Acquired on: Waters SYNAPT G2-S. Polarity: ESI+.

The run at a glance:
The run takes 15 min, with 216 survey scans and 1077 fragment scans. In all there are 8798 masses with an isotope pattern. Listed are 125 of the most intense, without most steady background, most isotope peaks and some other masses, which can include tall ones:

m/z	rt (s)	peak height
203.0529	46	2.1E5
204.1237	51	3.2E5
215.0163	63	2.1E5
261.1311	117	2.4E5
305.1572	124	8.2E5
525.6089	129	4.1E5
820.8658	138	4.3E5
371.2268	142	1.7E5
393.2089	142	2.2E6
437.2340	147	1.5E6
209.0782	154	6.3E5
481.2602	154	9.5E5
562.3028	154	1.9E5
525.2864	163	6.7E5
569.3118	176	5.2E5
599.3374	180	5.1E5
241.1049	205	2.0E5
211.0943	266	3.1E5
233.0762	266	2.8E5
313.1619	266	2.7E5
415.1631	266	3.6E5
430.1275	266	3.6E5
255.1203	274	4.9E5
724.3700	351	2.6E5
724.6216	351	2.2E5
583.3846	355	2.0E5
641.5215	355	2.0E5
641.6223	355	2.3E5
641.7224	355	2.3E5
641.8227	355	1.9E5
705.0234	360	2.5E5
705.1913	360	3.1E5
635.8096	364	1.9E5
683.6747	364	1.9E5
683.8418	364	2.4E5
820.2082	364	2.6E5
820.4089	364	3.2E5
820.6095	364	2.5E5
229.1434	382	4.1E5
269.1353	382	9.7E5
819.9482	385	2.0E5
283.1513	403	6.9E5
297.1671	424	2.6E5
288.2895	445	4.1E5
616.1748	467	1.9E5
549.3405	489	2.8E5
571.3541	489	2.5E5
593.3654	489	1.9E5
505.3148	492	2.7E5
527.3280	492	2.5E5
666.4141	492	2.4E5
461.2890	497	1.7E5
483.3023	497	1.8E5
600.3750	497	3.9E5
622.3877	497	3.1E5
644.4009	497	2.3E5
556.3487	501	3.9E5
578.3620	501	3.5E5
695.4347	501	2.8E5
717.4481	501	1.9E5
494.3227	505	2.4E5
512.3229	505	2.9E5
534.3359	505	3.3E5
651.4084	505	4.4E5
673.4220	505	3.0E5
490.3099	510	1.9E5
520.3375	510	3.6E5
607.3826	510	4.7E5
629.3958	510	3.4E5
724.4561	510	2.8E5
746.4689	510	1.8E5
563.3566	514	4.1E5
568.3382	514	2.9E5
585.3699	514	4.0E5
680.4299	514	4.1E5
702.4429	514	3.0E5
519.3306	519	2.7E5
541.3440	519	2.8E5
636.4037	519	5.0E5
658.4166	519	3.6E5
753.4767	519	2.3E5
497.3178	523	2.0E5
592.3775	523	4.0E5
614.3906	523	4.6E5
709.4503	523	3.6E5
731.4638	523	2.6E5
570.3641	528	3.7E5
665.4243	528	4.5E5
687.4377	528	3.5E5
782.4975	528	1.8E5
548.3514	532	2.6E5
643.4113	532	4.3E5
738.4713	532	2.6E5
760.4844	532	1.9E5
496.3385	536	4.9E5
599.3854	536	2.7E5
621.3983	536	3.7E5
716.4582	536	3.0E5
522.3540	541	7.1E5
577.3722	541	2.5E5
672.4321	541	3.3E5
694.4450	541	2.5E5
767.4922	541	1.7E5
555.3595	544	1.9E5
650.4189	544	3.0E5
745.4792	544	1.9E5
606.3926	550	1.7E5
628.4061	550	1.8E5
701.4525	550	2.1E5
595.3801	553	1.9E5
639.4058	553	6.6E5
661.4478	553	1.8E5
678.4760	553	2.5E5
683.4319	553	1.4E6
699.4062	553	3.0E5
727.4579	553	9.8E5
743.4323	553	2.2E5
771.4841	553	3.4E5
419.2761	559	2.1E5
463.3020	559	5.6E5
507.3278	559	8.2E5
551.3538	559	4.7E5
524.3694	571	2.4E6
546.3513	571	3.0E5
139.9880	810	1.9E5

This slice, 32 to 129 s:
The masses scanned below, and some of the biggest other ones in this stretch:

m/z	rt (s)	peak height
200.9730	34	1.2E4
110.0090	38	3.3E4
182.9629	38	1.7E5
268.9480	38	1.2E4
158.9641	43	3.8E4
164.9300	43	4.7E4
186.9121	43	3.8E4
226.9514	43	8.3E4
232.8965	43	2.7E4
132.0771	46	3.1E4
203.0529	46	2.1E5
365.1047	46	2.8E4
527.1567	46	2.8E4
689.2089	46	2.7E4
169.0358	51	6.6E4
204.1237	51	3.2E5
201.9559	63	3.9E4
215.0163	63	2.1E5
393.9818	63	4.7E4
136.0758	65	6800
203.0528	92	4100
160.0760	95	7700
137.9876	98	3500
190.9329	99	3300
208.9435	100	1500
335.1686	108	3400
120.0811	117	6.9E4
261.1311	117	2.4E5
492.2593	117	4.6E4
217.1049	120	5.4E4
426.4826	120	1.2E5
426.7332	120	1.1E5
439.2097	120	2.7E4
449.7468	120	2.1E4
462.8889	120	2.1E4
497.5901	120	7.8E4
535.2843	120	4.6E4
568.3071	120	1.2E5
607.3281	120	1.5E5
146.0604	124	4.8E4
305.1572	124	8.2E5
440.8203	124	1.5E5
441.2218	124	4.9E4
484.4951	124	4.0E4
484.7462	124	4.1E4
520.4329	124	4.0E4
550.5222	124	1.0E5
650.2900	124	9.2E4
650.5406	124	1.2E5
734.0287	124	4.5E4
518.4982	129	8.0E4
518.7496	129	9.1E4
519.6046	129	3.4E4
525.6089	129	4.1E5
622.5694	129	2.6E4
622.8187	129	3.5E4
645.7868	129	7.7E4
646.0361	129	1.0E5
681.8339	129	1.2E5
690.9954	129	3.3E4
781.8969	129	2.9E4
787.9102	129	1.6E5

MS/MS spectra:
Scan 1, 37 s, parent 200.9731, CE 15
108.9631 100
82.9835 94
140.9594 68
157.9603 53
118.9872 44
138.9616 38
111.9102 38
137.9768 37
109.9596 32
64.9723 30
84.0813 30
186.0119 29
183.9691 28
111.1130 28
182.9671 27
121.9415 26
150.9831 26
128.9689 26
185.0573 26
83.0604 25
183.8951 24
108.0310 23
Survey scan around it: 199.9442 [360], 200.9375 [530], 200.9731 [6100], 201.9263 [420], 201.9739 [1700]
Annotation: Formula: undetermined. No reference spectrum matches.

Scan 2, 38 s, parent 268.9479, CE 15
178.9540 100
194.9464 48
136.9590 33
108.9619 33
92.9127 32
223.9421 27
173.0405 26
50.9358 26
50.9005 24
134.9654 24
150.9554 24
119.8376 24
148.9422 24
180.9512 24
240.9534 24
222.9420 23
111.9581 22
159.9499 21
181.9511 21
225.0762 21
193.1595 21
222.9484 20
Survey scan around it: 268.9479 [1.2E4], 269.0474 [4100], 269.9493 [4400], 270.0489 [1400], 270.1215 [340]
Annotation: Precursor loses CO to 240.9534. Formula: undetermined. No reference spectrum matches.

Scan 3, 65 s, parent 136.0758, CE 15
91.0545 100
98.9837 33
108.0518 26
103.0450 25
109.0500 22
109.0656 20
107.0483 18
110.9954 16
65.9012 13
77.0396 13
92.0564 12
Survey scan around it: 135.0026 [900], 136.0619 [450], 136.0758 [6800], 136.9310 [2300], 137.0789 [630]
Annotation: The ion is C8H10NO+.
Peak formulas, by exact mass: 109.0656 = C7H9O+ (loss of HCN); 107.0483 = C7H7O+ (loss of CH3N); 91.0545 = C7H7+ (loss of CH3NO); 77.0396 = C6H5+ (loss of C2H5NO)

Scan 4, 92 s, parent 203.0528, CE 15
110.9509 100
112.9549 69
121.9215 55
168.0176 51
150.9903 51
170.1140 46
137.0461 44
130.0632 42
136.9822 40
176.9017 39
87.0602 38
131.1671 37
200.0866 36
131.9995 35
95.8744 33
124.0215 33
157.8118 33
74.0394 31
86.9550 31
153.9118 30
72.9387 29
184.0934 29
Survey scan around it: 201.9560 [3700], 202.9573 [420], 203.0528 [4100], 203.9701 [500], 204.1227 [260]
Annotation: Precursor loses H2O + NH3 to 168.0176. Formula: undetermined. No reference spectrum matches.

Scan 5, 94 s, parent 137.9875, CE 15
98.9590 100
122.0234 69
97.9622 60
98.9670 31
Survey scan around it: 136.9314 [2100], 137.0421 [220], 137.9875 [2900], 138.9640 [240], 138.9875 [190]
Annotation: Reads as inorganic or metal-containing ion. A better scan would help confirm this.

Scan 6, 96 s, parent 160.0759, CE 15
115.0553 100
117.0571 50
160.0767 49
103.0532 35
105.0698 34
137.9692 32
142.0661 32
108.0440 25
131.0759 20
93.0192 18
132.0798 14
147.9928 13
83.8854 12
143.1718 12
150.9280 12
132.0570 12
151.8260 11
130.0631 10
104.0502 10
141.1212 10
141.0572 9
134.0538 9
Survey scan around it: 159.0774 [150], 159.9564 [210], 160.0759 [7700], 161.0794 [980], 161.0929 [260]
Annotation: The ion is C10H10NO+.
Peak formulas, by exact mass: 160.0767 = C10H10NO+ (precursor); 142.0661 = C10H8N+ (loss of H2O); 132.0570 = C9H8O+•; 117.0571 = C8H7N+•; 115.0553 = C9H7+ (loss of CH3NO); 108.0440 = C6H6NO+ (loss of C4H4); 105.0698 = C8H9+ (loss of C2HNO); 104.0502 = C7H6N+ (loss of C3H4O)
Candidates for C10H9NO [M+H]+, with the chance of each: 8-Hydroxyquinaldine, Cc1ccc2cccc(O)c2n1: 0.22; tiliquinol, Cc1ccc(O)c2ncccc12: 0.09; 4-aminonaphthalen-1-ol, Nc1ccc(O)c2ccccc12: 0.04; something else: 0.65

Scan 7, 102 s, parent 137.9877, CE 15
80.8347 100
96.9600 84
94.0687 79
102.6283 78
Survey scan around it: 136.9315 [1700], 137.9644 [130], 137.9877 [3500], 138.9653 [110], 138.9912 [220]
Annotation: Reads as inorganic or metal-containing ion. A better scan would help confirm this.

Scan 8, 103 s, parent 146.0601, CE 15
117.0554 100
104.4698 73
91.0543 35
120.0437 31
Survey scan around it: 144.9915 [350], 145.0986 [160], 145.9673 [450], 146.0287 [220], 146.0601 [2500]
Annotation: Ion formula probably C9H8NO+. Much of the strong signal is not assigned to this ion.

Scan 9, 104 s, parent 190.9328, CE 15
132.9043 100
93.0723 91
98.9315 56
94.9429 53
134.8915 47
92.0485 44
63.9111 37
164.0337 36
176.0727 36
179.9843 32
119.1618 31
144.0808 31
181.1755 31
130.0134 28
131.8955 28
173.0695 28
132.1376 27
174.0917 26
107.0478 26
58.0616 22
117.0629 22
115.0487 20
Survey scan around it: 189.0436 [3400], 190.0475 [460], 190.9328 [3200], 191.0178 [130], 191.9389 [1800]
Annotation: Formula: undetermined. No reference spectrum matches.

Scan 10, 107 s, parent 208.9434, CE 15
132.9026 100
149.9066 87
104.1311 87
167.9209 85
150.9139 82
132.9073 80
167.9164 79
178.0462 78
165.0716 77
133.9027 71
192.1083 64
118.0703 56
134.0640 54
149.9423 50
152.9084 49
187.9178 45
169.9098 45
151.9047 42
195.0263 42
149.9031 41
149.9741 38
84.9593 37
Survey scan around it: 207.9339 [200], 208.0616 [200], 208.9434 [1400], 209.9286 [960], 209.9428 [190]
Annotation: Reads as inorganic or metal-containing ion. A better scan would help confirm this. The spectrum may be mixed.

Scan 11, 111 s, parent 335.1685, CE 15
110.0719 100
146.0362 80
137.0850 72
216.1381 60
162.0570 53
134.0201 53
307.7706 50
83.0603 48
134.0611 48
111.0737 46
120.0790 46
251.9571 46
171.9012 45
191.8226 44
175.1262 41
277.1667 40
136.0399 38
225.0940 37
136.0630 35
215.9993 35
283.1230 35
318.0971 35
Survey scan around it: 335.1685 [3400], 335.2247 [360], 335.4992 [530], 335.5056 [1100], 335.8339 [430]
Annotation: Formula: undetermined. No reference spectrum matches. The spectrum may be mixed.

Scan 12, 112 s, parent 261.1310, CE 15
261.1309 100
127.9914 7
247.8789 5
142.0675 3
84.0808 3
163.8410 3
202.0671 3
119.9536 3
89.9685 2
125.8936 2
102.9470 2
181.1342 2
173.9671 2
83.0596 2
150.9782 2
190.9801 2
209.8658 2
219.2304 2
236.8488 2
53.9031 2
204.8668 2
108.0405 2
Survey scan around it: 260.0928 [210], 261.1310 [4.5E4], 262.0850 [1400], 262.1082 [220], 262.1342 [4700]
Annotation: Formula: undetermined. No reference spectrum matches.

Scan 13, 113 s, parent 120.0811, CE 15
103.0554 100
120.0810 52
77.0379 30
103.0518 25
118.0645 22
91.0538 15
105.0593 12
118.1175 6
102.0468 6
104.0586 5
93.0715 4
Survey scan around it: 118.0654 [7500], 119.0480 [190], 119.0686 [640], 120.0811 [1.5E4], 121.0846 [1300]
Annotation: The ion is C8H10N+. A better scan would help confirm this.
Peak formulas, by exact mass: 120.0810 = C8H10N+ (precursor); 103.0554 = C8H7+ (loss of NH3); 91.0538 = C7H7+ (loss of CH3N); 77.0379 = C6H5+ (loss of C2H5N)

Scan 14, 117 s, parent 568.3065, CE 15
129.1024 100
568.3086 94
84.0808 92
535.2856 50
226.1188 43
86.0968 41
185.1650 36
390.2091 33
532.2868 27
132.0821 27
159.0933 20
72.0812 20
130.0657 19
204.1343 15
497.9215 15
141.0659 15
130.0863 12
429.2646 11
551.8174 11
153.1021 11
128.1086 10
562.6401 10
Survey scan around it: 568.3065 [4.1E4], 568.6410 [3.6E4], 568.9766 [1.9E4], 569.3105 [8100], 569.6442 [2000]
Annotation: Reads as multiply charged ion. This ion alone may not settle the call. The spectrum may be mixed.

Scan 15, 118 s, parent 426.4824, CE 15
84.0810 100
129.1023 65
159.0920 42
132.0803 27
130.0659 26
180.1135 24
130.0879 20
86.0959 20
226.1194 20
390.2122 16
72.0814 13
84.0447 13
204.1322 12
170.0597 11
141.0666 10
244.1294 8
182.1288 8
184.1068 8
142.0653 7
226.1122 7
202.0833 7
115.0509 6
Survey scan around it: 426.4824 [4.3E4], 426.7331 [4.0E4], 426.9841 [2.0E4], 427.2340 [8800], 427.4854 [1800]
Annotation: Formula: undetermined. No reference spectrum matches. The spectrum may be mixed.

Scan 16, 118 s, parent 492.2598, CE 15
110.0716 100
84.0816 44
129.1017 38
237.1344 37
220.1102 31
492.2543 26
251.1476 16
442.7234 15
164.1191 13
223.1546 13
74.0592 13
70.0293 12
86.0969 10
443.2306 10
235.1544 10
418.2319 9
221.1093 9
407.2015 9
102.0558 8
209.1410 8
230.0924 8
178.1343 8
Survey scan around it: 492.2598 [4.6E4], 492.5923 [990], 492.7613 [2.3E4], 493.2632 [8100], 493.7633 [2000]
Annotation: Formula: undetermined. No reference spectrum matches.

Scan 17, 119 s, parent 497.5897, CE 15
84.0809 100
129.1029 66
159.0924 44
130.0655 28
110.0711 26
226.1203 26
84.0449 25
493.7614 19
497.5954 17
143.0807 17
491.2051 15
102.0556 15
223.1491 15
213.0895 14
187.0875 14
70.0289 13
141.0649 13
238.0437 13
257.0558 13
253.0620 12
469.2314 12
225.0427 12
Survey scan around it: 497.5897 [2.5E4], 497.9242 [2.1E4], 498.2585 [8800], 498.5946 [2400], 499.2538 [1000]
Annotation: Formula: undetermined. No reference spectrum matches. The spectrum may be mixed.

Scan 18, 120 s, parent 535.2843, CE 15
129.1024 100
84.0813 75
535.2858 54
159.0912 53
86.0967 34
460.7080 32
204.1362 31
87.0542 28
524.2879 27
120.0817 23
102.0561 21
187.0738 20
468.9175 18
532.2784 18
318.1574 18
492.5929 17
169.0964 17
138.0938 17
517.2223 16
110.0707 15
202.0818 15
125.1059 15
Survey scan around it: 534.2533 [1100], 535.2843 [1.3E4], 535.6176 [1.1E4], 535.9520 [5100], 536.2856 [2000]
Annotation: Formula: undetermined. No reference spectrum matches. The spectrum may be mixed.

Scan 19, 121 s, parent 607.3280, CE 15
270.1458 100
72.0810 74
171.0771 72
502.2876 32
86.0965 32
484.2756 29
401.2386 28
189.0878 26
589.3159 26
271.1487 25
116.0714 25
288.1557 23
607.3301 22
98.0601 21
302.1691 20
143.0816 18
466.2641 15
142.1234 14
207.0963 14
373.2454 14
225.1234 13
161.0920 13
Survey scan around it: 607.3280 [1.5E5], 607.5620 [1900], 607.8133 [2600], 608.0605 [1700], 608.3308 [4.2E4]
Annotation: Ion C25H47N6O11+, likely [M+H]+ of C25H46N6O11; structure open.
Peak formulas, by exact mass: 607.3301 = C25H47N6O11+ (precursor); 589.3159 = C25H45N6O10+ (loss of H2O); 502.2876 = C22H40N5O8+; 373.2454 = C17H33N4O5+; 302.1691 = C8H24N5O7+; 288.1557 = C12H22N3O5+; 270.1458 = C12H20N3O4+; 225.1234 = C11H17N2O3+; 171.0771 = C7H11N2O3+; 161.0920 = C6H13N2O3+; 143.0816 = C6H11N2O2+; 142.1234 = C8H16NO+; 116.0714 = C5H10NO2+; 98.0601 = C5H8NO+; 86.0965 = C5H12N+; 72.0810 = C4H10N+

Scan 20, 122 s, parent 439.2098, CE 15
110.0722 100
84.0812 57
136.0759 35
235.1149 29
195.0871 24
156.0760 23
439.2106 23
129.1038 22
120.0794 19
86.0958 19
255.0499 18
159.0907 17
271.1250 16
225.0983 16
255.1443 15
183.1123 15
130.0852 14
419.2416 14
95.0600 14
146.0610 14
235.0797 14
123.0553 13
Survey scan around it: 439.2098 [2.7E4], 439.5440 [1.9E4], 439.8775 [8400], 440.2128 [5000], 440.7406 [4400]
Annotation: Formula: undetermined. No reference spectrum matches. The spectrum may be mixed.

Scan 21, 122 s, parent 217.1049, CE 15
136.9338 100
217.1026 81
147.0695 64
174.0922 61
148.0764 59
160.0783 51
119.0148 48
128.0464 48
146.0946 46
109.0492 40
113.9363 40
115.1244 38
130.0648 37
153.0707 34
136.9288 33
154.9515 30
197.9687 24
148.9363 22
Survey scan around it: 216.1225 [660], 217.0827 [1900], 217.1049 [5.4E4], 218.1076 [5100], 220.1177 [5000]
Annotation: Formula: undetermined. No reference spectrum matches.

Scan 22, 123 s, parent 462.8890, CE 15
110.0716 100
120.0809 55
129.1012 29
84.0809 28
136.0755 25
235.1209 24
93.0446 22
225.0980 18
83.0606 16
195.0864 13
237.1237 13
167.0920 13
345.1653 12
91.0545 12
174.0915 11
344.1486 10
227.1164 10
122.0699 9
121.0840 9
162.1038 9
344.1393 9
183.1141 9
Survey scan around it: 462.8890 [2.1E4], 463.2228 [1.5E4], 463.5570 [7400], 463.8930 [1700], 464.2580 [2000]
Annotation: Formula: undetermined. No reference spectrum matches. The spectrum may be mixed.

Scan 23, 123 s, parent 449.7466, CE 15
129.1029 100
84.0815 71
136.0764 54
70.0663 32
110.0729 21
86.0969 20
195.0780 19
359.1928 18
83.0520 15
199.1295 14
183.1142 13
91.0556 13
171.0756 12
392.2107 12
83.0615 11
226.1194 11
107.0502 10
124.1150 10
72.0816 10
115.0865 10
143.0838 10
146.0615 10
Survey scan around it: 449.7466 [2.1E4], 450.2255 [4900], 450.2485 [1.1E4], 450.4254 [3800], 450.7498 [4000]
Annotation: Formula: undetermined. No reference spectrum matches. The spectrum may be mixed.

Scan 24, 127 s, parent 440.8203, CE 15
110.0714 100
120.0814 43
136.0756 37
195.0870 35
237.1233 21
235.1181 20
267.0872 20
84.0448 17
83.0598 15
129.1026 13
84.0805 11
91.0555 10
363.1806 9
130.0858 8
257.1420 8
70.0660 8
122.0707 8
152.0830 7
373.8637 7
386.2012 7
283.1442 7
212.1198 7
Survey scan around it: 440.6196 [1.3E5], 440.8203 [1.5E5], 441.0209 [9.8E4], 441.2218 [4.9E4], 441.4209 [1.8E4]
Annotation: Formula: undetermined. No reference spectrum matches. The spectrum may be mixed.

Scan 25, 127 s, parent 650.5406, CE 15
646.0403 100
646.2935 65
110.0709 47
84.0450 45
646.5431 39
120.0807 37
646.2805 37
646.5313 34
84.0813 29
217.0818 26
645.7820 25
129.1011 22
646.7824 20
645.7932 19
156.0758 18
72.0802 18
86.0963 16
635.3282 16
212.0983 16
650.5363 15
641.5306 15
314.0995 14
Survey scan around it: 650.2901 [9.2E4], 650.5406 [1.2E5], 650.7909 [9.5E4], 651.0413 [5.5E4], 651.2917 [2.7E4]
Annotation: Formula: undetermined. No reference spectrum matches. The spectrum may be mixed.

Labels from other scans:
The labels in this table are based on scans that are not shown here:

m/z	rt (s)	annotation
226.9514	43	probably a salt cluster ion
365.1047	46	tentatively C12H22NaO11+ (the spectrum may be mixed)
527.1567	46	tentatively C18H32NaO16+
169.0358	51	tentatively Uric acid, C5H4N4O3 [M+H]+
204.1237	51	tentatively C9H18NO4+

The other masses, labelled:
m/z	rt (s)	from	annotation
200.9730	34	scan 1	not assigned
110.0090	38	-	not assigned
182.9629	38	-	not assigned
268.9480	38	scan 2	not assigned
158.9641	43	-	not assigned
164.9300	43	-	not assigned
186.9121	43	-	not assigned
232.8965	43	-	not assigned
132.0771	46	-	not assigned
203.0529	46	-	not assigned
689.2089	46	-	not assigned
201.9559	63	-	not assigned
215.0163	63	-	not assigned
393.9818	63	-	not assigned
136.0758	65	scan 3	C8H10NO+
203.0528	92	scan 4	not assigned
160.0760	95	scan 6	C10H10NO+
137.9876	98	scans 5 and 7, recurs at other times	probably an inorganic or metal-containing ion (perhaps background, or a peak's tail)
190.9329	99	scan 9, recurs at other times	not assigned (perhaps background, or a peak's tail)
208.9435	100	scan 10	probably an inorganic or metal-containing ion
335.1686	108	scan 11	not assigned
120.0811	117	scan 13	probably C8H10N+
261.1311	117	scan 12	not assigned
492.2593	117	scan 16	not assigned
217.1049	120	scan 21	not assigned
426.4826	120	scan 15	not assigned
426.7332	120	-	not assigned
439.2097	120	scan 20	not assigned
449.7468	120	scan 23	not assigned
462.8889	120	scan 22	not assigned
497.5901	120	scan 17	not assigned
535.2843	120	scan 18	not assigned
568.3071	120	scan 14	probably a multiply charged ion
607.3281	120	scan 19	probably C25H46N6O11 [M+H]+
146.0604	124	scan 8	tentatively C9H8NO+ (the spectrum may be mixed)
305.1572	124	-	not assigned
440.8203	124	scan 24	not assigned
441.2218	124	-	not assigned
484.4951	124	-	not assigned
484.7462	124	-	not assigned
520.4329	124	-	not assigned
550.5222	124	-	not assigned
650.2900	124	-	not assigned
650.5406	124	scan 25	not assigned
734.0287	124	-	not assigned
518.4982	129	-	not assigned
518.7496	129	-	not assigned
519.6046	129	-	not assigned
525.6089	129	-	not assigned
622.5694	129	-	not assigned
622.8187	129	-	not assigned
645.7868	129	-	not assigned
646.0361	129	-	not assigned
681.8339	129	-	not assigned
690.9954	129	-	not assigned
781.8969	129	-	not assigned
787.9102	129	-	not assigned